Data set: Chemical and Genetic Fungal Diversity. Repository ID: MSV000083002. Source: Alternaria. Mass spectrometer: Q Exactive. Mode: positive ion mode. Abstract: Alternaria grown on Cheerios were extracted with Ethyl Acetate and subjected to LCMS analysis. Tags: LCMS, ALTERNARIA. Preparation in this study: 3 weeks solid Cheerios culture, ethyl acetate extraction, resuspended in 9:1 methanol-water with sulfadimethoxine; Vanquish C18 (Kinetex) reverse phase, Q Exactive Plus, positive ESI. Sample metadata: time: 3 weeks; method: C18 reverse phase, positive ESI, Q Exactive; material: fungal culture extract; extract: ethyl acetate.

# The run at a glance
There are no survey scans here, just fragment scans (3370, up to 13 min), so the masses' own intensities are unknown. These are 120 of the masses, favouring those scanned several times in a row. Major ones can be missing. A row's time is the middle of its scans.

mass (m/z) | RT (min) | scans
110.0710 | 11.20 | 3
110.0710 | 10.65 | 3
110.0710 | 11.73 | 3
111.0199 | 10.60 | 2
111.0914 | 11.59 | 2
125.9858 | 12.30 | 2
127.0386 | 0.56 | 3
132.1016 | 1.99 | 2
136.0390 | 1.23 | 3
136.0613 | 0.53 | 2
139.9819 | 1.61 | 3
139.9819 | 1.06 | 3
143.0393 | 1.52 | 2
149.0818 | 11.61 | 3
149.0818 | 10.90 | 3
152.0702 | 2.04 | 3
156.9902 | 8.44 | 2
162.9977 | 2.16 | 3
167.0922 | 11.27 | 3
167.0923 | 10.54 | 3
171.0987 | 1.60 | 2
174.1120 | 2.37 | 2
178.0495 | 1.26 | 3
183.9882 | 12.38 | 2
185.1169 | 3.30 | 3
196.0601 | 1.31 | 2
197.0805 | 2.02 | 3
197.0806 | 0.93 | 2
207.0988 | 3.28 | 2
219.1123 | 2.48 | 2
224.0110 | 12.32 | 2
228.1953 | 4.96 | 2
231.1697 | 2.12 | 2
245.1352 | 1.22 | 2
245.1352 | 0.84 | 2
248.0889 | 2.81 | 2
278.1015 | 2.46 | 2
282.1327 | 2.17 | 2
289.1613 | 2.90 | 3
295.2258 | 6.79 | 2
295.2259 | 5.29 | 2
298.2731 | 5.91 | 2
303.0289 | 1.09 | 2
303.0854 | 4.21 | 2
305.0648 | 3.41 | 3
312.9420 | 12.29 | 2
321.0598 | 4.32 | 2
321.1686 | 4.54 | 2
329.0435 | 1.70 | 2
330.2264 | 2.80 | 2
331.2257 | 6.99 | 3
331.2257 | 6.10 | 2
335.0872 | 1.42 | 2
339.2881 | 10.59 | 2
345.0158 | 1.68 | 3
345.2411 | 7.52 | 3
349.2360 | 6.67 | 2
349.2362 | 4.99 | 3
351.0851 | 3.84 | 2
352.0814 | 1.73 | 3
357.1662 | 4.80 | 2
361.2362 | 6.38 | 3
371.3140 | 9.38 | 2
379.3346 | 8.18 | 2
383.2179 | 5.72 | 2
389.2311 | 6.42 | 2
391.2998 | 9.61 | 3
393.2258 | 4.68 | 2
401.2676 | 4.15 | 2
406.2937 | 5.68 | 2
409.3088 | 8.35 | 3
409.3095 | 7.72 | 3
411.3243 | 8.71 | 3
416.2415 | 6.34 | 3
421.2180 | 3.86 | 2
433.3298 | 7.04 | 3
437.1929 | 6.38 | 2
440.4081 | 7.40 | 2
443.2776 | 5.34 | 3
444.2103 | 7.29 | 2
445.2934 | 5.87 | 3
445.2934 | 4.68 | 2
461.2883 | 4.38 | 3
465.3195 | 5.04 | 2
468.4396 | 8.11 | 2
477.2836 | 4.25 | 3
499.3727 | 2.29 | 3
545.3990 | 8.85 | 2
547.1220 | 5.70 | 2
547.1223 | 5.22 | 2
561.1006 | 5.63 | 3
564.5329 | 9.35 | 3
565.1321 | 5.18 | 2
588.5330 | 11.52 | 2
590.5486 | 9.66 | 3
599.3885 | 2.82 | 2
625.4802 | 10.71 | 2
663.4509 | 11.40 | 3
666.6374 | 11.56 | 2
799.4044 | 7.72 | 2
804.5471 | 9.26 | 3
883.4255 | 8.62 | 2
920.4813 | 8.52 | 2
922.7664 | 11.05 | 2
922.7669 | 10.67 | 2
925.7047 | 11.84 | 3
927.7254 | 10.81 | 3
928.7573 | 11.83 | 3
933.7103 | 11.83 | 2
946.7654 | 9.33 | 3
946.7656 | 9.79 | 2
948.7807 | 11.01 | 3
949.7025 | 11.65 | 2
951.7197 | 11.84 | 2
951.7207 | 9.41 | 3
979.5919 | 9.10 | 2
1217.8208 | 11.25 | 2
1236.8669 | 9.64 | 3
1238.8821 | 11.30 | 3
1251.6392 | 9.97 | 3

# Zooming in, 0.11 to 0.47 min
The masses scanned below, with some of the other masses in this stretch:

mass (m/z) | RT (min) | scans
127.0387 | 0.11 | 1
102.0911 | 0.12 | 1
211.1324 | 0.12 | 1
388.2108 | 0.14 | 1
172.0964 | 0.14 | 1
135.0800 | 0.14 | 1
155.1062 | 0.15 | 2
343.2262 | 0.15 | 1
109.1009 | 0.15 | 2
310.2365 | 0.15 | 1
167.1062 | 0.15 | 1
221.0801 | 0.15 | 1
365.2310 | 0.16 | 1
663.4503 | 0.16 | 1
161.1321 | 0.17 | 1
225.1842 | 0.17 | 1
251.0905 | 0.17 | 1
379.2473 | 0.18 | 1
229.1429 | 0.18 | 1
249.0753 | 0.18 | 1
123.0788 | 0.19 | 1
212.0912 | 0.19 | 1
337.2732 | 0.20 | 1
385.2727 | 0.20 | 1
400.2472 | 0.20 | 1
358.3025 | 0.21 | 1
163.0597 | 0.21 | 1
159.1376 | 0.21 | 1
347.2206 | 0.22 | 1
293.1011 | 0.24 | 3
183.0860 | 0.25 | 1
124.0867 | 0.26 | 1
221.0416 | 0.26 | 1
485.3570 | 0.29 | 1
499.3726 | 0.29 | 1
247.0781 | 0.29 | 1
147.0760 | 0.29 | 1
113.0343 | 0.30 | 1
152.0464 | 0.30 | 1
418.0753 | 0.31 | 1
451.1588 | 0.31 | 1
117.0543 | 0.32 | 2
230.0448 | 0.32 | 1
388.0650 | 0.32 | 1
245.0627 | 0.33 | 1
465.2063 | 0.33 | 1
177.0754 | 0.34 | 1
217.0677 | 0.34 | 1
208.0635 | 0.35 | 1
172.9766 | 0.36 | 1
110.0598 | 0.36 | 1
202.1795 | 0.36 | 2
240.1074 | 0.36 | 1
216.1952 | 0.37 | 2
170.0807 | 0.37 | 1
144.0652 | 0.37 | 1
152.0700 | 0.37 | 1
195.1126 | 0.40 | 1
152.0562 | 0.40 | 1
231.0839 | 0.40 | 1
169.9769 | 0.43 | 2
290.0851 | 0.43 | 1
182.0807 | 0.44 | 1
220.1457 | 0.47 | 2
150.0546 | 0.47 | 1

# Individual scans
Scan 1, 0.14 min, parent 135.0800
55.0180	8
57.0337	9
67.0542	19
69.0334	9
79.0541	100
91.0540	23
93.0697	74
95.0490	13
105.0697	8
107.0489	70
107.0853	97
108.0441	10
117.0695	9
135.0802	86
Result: Composition C9H11O+; not identified further.
Annotated peaks: 55.0180 = C3H3O+ (loss of C6H8); 57.0337 = C3H5O+ (loss of C6H6); 67.0542 = C5H7+ (loss of C4H4O); 69.0334 = C4H5O+ (loss of C5H6); 79.0541 = C6H7+ (loss of C3H4O); 91.0540 = C7H7+ (loss of C2H4O); 93.0697 = C7H9+ (loss of C2H2O); 95.0490 = C6H7O+ (loss of C3H4); 105.0697 = C8H9+ (loss of CH2O); 107.0489 = C7H7O+ (loss of C2H4); 107.0853 = C8H11+ (loss of CO); 117.0695 = C9H9+ (loss of H2O); 135.0802 = C9H11O+ (precursor)

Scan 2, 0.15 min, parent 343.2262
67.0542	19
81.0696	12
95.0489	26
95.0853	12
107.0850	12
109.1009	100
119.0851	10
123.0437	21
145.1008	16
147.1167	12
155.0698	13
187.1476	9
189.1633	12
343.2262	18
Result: Composition C22H31O3+; not identified further.
Annotated peaks: 67.0542 = C5H7+; 81.0696 = C6H9+; 95.0489 = C6H7O+; 95.0853 = C7H11+; 107.0850 = C8H11+; 109.1009 = C8H13+; 119.0851 = C9H11+; 123.0437 = C7H7O2+; 145.1008 = C11H13+; 147.1167 = C11H15+; 155.0698 = C8H11O3+; 187.1476 = C14H19+; 189.1633 = C14H21+; 343.2262 = C22H31O3+ (precursor)

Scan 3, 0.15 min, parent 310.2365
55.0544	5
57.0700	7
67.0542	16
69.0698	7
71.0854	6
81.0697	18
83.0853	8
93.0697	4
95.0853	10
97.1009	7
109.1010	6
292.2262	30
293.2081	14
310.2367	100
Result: Composition C18H32NO3+; not identified further.
Annotated peaks: 55.0544 = C4H7+; 57.0700 = C4H9+; 67.0542 = C5H7+; 69.0698 = C5H9+; 71.0854 = C5H11+; 81.0697 = C6H9+; 83.0853 = C6H11+; 93.0697 = C7H9+; 95.0853 = C7H11+; 97.1009 = C7H13+; 109.1010 = C8H13+; 292.2262 = C18H30NO2+ (loss of H2O); 310.2367 = C18H32NO3+ (precursor)

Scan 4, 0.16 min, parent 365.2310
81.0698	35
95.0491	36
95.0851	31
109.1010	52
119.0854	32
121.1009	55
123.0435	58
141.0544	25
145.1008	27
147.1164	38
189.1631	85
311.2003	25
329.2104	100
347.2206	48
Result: Composition C21H33O5+; not identified further.
Annotated peaks: 81.0698 = C6H9+; 95.0491 = C6H7O+; 95.0851 = C7H11+; 109.1010 = C8H13+; 119.0854 = C9H11+; 121.1009 = C9H13+; 123.0435 = C7H7O2+; 141.0544 = C7H9O3+; 145.1008 = C11H13+; 147.1164 = C11H15+; 189.1631 = C14H21+; 311.2003 = C21H27O2+ (loss of 3 H2O); 329.2104 = C21H29O3+ (loss of 2 H2O); 347.2206 = C21H31O4+ (loss of H2O)

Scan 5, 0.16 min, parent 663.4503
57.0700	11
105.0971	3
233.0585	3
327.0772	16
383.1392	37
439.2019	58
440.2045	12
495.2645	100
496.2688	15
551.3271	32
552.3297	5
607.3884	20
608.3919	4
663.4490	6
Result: [M+H]+, C42H63O4P, CC(C)(C)c1ccc(OP(=O)(Oc2ccc(C(C)(C)C)cc2C(C)(C)C)Oc2ccc(C(C)(C)C)cc2C(C)(C)C)c(C(C)(C)C)c1, Tris(2,4-di-tert-butylphenyl)phosphate [level 2]. (Organic acids and derivatives > Organic phosphoric acids and derivatives).
Annotated peaks: 327.0772 = C18H16O4P+; 383.1392 = C22H24O4P+; 439.2019 = C26H32O4P+; 495.2645 = C30H40O4P+; 551.3271 = C34H48O4P+; 607.3884 = C38H56O4P+ (loss of C4H8); 663.4490 = C42H64O4P+ (precursor)

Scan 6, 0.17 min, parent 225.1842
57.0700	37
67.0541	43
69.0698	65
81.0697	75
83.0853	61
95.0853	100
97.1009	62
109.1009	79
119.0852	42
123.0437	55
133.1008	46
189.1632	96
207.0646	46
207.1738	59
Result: Composition C14H25O2+; not identified further.
Annotated peaks: 57.0700 = C4H9+; 67.0541 = C5H7+; 69.0698 = C5H9+; 81.0697 = C6H9+; 83.0853 = C6H11+; 95.0853 = C7H11+; 97.1009 = C7H13+; 109.1009 = C8H13+; 119.0852 = C9H11+; 189.1632 = C14H21+ (loss of 2 H2O); 207.1738 = C14H23O+ (loss of H2O)

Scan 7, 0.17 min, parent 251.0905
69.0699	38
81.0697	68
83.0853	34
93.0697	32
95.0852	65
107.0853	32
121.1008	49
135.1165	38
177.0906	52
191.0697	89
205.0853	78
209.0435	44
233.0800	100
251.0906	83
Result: Composition C13H15O5+; not identified further.
Annotated peaks: 69.0699 = C5H9+; 81.0697 = C6H9+; 83.0853 = C6H11+; 93.0697 = C7H9+; 95.0852 = C7H11+; 107.0853 = C8H11+; 121.1008 = C9H13+; 135.1165 = C10H15+; 177.0906 = C11H13O2+ (loss of C2H2O3); 191.0697 = C11H11O3+ (loss of C2H4O2); 205.0853 = C12H13O3+ (loss of CH2O2); 209.0435 = C10H9O5+ (loss of C3H6); 233.0800 = C13H13O4+ (loss of H2O); 251.0906 = C13H15O5+ (precursor)

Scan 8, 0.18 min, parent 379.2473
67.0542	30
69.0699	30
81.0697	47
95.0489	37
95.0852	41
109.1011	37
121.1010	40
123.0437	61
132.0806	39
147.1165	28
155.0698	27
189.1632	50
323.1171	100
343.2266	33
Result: Likely formula C22H34O5 ([M+H]+, ion C22H35O5+). Class: Prenol lipids.
Annotated peaks: 67.0542 = C5H7+; 69.0699 = C5H9+; 81.0697 = C6H9+; 95.0489 = C6H7O+; 95.0852 = C7H11+; 109.1011 = C8H13+; 121.1010 = C9H13+; 123.0437 = C7H7O2+; 147.1165 = C11H15+; 155.0698 = C8H11O3+; 189.1632 = C14H21+; 343.2266 = C22H31O3+ (loss of 2 H2O)

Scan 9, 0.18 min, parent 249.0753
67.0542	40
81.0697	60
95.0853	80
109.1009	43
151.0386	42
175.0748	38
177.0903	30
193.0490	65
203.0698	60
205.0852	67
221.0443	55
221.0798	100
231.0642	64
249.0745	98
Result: Composition C13H13O5+; not identified further.
Annotated peaks: 67.0542 = C5H7+; 81.0697 = C6H9+; 151.0386 = C8H7O3+ (loss of C5H6O2); 175.0748 = C11H11O2+ (loss of C2H2O3); 177.0903 = C11H13O2+ (loss of C2O3); 193.0490 = C10H9O4+ (loss of C3H4O); 203.0698 = C12H11O3+ (loss of CH2O2); 205.0852 = C12H13O3+ (loss of CO2); 221.0443 = C11H9O5+ (loss of C2H4); 221.0798 = C12H13O4+ (loss of CO); 231.0642 = C13H11O4+ (loss of H2O); 249.0745 = C13H13O5+ (precursor)

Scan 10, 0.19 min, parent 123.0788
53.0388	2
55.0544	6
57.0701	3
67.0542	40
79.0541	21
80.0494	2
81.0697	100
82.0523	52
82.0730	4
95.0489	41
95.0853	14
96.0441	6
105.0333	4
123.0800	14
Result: Composition C8H11O+; not identified further.
Annotated peaks: 55.0544 = C4H7+ (loss of C4H4O); 67.0542 = C5H7+ (loss of C3H4O); 79.0541 = C6H7+ (loss of C2H4O); 81.0697 = C6H9+ (loss of C2H2O); 95.0489 = C6H7O+ (loss of C2H4); 95.0853 = C7H11+ (loss of CO); 123.0800 = C8H11O+ (precursor)

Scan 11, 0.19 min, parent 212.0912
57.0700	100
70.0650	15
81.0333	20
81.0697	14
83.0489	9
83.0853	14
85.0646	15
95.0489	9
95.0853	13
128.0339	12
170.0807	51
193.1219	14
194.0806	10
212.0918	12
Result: Composition C10H14NO4+; not identified further.
Annotated peaks: 57.0700 = C4H9+; 70.0650 = C4H8N+; 81.0333 = C5H5O+; 81.0697 = C6H9+; 83.0489 = C5H7O+; 83.0853 = C6H11+; 85.0646 = C5H9O+; 95.0489 = C6H7O+; 95.0853 = C7H11+; 128.0339 = C5H6NO3+ (loss of C5H8O); 170.0807 = C8H12NO3+ (loss of C2H2O); 194.0806 = C10H12NO3+ (loss of H2O); 212.0918 = C10H14NO4+ (precursor)

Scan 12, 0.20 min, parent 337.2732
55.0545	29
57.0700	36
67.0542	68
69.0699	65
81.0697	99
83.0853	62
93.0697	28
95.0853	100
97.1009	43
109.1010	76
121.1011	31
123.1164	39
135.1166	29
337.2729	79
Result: Composition C21H37O3+; not identified further.
Annotated peaks: 55.0545 = C4H7+; 57.0700 = C4H9+; 67.0542 = C5H7+; 69.0699 = C5H9+; 81.0697 = C6H9+; 83.0853 = C6H11+; 93.0697 = C7H9+; 95.0853 = C7H11+; 97.1009 = C7H13+; 109.1010 = C8H13+; 121.1011 = C9H13+; 123.1164 = C9H15+; 135.1166 = C10H15+; 337.2729 = C21H37O3+ (precursor)

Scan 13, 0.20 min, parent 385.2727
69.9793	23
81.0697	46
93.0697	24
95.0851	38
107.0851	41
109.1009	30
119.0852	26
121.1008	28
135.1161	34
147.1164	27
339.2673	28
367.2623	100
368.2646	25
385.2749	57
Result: Composition C25H37O3+; not identified further.
Annotated peaks: 81.0697 = C6H9+; 93.0697 = C7H9+; 95.0851 = C7H11+; 107.0851 = C8H11+; 109.1009 = C8H13+; 119.0852 = C9H11+; 121.1008 = C9H13+; 135.1161 = C10H15+; 147.1164 = C11H15+; 339.2673 = C24H35O+ (loss of CH2O2); 367.2623 = C25H35O2+ (loss of H2O); 385.2749 = C25H37O3+ (precursor)

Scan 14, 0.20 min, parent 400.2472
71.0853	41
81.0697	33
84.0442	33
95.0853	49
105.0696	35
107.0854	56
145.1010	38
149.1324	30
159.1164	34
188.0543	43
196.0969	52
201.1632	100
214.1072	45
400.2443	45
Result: Likely formula C24H33NO4 ([M+H]+, ion C24H34NO4+).
Annotated peaks: 71.0853 = C5H11+; 81.0697 = C6H9+; 84.0442 = C4H6NO+; 95.0853 = C7H11+; 105.0696 = C8H9+; 107.0854 = C8H11+; 145.1010 = C11H13+; 149.1324 = C11H17+; 159.1164 = C12H15+; 196.0969 = C10H14NO3+; 201.1632 = C15H21+; 214.1072 = C10H16NO4+; 400.2443 = C24H34NO4+ (precursor)
Ranked candidates for C24H33NO4 [M+H]+: Altersetin, CC=CC=CC1C=CC2CC(C)CCC2C1(C)C(O)=C1C(=O)NC(C(C)O)C1=O (15%); CC=CC=CC1C=CC2CC(C)CCC2C1(C)C(O)=C1C(=O)C(CO)N(C)C1=O (4%); something else (81%)

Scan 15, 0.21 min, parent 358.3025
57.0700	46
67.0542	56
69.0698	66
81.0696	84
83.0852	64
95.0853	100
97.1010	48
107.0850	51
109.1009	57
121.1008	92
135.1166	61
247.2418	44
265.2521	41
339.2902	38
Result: By mass alone: 135.1166 C10H15+, 121.1008 C9H13+, 109.1009 C8H13+, 107.0850 C8H11+, 97.1010 C7H13+, 95.0853 C7H11+, 83.0852 C6H11+, 81.0696 C6H9+, 69.0698 C5H9+, 67.0542 C5H7+, 57.0700 C4H9+.

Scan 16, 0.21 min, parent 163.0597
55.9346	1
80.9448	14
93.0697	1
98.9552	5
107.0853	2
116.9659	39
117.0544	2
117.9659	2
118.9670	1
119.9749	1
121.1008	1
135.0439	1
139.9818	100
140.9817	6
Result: Best ion formula, uncertain: C6H11O5+. Much of the strong signal is not assigned to this ion.

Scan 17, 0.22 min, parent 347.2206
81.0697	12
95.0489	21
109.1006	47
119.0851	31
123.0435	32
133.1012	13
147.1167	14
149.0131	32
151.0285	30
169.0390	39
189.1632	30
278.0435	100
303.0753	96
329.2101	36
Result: Likely formula C21H30O4 ([M+H]+, ion C21H31O4+).

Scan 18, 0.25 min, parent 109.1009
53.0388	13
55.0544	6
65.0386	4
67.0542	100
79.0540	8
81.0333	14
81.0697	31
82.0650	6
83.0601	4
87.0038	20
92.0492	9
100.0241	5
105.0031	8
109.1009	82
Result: Composition C8H13+; not identified further. May be an in-source fragment.
Annotated peaks: 53.0388 = C4H5+ (loss of C4H8); 55.0544 = C4H7+ (loss of C4H6); 65.0386 = C5H5+ (loss of C3H8); 67.0542 = C5H7+ (loss of C3H6); 79.0540 = C6H7+ (loss of C2H6); 81.0697 = C6H9+ (loss of C2H4); 109.1009 = C8H13+ (precursor)

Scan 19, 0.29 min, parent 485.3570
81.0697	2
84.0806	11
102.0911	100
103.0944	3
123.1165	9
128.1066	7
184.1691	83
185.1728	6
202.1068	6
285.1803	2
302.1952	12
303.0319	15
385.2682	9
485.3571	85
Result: Likely formula C26H48N2O6 ([M+H]+, ion C26H49N2O6+).
Annotated peaks: 84.0806 = C5H10N+; 102.0911 = C5H12NO+; 123.1165 = C9H15+; 128.1066 = C7H14NO+; 184.1691 = C11H22NO+; 202.1068 = C9H16NO4+; 302.1952 = C15H28NO5+; 385.2682 = C20H37N2O5+; 485.3571 = C26H49N2O6+ (precursor)
Ranked candidates for C26H48N2O6 [M+H]+: CC1(C)CC(OC(=O)CCC(=O)OC2CC(C)(C)N(CCO)C(C)(C)C2)CC(C)(C)N1CCO (31%); CC1(C)CC(O)CC(C)(C)N1CCOC(=O)CCC(=O)OCCN1C(C)(C)CC(O)CC1(C)C (in silico) (5%); CCON1C(C)(C)CC(OC(=O)CCC(=O)OC2CC(C)(C)N(OCC)C(C)(C)C2)CC1(C)C (4%); CC(O)N1C(C)(C)CC(OC(=O)CCC(=O)OC2CC(C)(C)N(C(C)O)C(C)(C)C2)CC1(C)C (3%); something else (57%)

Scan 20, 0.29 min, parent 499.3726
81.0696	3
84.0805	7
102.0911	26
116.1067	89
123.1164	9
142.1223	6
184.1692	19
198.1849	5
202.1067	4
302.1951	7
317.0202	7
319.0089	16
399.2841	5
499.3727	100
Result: Likely formula C27H50N2O6 ([M+H]+, ion C27H51N2O6+).
Annotated peaks: 84.0805 = C5H10N+; 102.0911 = C5H12NO+; 116.1067 = C6H14NO+; 123.1164 = C9H15+; 142.1223 = C8H16NO+; 184.1692 = C11H22NO+; 198.1849 = C12H24NO+; 202.1067 = C9H16NO4+; 302.1951 = C15H28NO5+; 399.2841 = C21H39N2O5+; 499.3727 = C27H51N2O6+ (precursor)

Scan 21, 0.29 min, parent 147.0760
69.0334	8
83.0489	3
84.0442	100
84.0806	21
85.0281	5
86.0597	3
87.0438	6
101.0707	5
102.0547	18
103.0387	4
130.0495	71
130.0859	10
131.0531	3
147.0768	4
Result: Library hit: Glutamine; C5H10N2O3; [M+H]+; N=C(O)CCC(N)C(=O)O. Class: Organic acids and derivatives / Carboxylic acids and derivatives.
Annotated peaks: 84.0442 = C4H6NO+ (loss of CH5NO2); 85.0281 = C4H5O2+ (loss of CH6N2O); 101.0707 = C4H9N2O+ (loss of CH2O2); 102.0547 = C4H8NO2+ (loss of CH3NO); 130.0495 = C5H8NO3+ (loss of NH3); 147.0768 = C5H11N2O3+ (precursor)

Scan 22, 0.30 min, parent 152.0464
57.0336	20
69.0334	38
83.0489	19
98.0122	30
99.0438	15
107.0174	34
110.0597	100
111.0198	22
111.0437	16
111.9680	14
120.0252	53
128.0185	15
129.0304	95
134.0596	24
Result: By mass alone: 111.0437 C6H7O2+, 99.0438 C5H7O2+, 83.0489 C5H7O+, 69.0334 C4H5O+, 57.0336 C3H5O+.

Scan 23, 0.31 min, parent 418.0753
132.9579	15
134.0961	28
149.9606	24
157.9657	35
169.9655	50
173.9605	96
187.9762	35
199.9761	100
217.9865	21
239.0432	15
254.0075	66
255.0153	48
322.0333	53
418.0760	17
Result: Reads as inorganic or metal-containing ion.

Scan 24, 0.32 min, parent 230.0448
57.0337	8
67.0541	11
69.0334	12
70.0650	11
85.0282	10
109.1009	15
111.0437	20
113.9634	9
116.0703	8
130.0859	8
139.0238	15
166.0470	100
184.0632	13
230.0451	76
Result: Likely formula C7H13NO4S ([M+Na]+, ion C7H13NNaO4S+). Class: Carboxylic acids and derivatives.
Annotated peaks: 57.0337 = C3H5O+; 67.0541 = C5H7+; 69.0334 = C4H5O+; 70.0650 = C4H8N+; 85.0282 = C4H5O2+; 111.0437 = C6H7O2+; 113.9634 = C3NO2S+; 116.0703 = C5H10NO2+; 130.0859 = C6H12NO2+ (loss of CHNaO2S); 166.0470 = C6H9NNaO3+ (loss of CH4OS); 230.0451 = C7H13NNaO4S+ (precursor)
Ranked candidates for C7H13NO4S [M+Na]+: N-Acetylmethionine sulfoxide, CC(=O)NC(CCS(C)=O)C(=O)O (29%); something else (71%)

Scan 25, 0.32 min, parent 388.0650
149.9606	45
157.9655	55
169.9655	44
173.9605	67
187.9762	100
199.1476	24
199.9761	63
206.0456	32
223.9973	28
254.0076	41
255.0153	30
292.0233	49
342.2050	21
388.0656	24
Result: Unassigned.

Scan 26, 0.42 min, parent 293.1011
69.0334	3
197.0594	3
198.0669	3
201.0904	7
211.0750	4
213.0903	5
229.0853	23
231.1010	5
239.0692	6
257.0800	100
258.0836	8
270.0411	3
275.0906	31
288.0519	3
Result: Neutral formula C15H16O6 ([M+H]+); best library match Altenuene, SMILES COc1cc(O)c2c(c1)C1=CC(O)C(O)CC1(C)OC2=O. (Organoheterocyclic compounds > Benzopyrans).
Annotated peaks: 69.0334 = C4H5O+; 197.0594 = C13H9O2+; 201.0904 = C13H13O2+ (loss of C2H4O4); 211.0750 = C14H11O2+; 213.0903 = C14H13O2+ (loss of CH4O4); 229.0853 = C14H13O3+ (loss of CH2O2 + H2O); 231.1010 = C14H15O3+ (loss of CH2O3); 239.0692 = C15H11O3+ (loss of 3 H2O); 257.0800 = C15H13O4+ (loss of 2 H2O); 275.0906 = C15H15O5+ (loss of H2O)

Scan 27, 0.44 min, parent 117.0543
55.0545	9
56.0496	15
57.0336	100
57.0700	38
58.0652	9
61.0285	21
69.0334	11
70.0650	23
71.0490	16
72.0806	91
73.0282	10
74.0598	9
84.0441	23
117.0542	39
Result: Mass differences fit CH2O2 to 71.0490, C2H4O2 to 57.0336. By mass alone: 73.0282 C3H5O2+, 71.0490 C4H7O+, 69.0334 C4H5O+, 61.0285 C2H5O2+, 57.0700 C4H9+, 57.0336 C3H5O+, 56.0496 C3H6N+, 55.0545 C4H7+.

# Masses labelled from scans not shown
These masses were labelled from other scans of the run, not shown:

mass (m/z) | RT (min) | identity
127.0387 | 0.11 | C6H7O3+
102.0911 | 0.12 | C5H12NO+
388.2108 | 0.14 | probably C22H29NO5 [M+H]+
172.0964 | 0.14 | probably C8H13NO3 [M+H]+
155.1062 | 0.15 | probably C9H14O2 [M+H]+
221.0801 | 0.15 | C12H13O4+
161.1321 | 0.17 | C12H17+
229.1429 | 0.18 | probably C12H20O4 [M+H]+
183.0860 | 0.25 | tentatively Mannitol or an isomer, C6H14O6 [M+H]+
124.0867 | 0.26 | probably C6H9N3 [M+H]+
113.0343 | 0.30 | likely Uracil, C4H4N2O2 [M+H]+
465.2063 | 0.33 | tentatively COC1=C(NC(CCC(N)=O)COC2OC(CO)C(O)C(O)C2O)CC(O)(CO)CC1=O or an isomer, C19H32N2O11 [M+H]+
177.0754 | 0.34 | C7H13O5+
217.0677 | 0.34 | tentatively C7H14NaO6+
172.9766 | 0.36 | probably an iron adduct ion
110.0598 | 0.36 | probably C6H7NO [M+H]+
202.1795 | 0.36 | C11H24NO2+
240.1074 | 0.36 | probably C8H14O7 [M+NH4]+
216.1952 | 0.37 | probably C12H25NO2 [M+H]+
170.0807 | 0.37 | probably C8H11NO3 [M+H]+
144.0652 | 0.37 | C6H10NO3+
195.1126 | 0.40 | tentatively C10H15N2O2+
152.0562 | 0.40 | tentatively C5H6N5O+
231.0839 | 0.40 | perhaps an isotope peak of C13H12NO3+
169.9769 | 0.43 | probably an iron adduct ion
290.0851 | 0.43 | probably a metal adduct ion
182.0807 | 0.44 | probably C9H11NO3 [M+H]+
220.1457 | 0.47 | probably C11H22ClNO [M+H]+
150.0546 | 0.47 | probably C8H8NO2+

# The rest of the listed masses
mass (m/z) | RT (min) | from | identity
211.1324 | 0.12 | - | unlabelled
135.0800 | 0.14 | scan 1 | C9H11O+
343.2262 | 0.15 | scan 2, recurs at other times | C22H31O3+ (perhaps background, or a peak's tail)
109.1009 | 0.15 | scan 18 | C8H13+
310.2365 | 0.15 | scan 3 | C18H32NO3+
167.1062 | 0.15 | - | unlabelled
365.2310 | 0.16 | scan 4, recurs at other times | C21H33O5+ (perhaps background, or a peak's tail)
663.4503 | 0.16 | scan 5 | putatively Tris(2,4-di-tert-butylphenyl)phosphate, C42H63O4P [M+H]+, usually a lab contaminant
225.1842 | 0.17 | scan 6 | C14H25O2+
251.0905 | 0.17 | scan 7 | C13H15O5+
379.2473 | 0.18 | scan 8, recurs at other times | probably C22H34O5 [M+H]+ (perhaps background, or a peak's tail)
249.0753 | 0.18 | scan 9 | C13H13O5+
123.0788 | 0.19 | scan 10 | C8H11O+
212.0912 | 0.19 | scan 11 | C10H14NO4+
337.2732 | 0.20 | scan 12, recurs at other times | C21H37O3+ (perhaps background, or a peak's tail)
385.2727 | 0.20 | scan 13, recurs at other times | C25H37O3+ (perhaps background, or a peak's tail)
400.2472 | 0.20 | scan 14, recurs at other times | probably C24H33NO4 [M+H]+ (perhaps background, or a peak's tail)
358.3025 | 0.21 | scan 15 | unlabelled
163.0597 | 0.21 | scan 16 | tentatively C6H11O5+ (the spectrum may be mixed)
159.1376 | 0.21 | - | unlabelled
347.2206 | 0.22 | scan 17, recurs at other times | probably C21H30O4 [M+H]+ (perhaps background, or a peak's tail)
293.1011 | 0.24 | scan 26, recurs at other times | putatively Altenuene, C15H16O6 [M+H]+ (perhaps background, or a peak's tail)
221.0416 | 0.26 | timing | probably [M+K]+ of the molecule that gives 183.0860 (tentatively Mannitol or an isomer)
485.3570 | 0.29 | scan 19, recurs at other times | probably C26H48N2O6 [M+H]+ (perhaps background, or a peak's tail)
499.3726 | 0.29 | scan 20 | probably C27H50N2O6 [M+H]+
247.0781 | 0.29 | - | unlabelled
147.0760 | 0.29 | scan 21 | putatively Glutamine, C5H10N2O3 [M+H]+
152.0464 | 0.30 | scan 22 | unlabelled
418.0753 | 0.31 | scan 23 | probably an inorganic or metal-containing ion
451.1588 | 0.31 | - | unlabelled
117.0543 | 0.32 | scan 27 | unlabelled
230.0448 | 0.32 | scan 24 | probably C7H13NO4S [M+Na]+
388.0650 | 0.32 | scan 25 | unlabelled
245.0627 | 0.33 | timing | probably [M+Na]+ of the molecule that gives 240.1074 (C8H14O7)
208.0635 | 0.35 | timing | probably [M+H]+ of the molecule that gives 230.0448 (C7H13NO4S)
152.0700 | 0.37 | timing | probably [M+H-H2O]+ of the molecule that gives 170.0807 (C8H11NO3)

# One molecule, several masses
- At 0.25 min, 2 masses probably come from one molecule, tentatively Mannitol or an isomer (C6H14O6): 183.0860 [M+H]+ and 221.0416 [M+K]+.
- At 0.32 min, 2 masses probably come from one molecule, C7H13NO4S: 230.0448 [M+Na]+ and 208.0635 [M+H]+.
- At 0.36 min, 2 masses probably come from one molecule, C8H14O7: 240.1074 [M+NH4]+ and 245.0627 [M+Na]+.
- At 0.37 min, 2 masses probably come from one molecule, C8H11NO3: 170.0807 [M+H]+ and 152.0700 [M+H-H2O]+.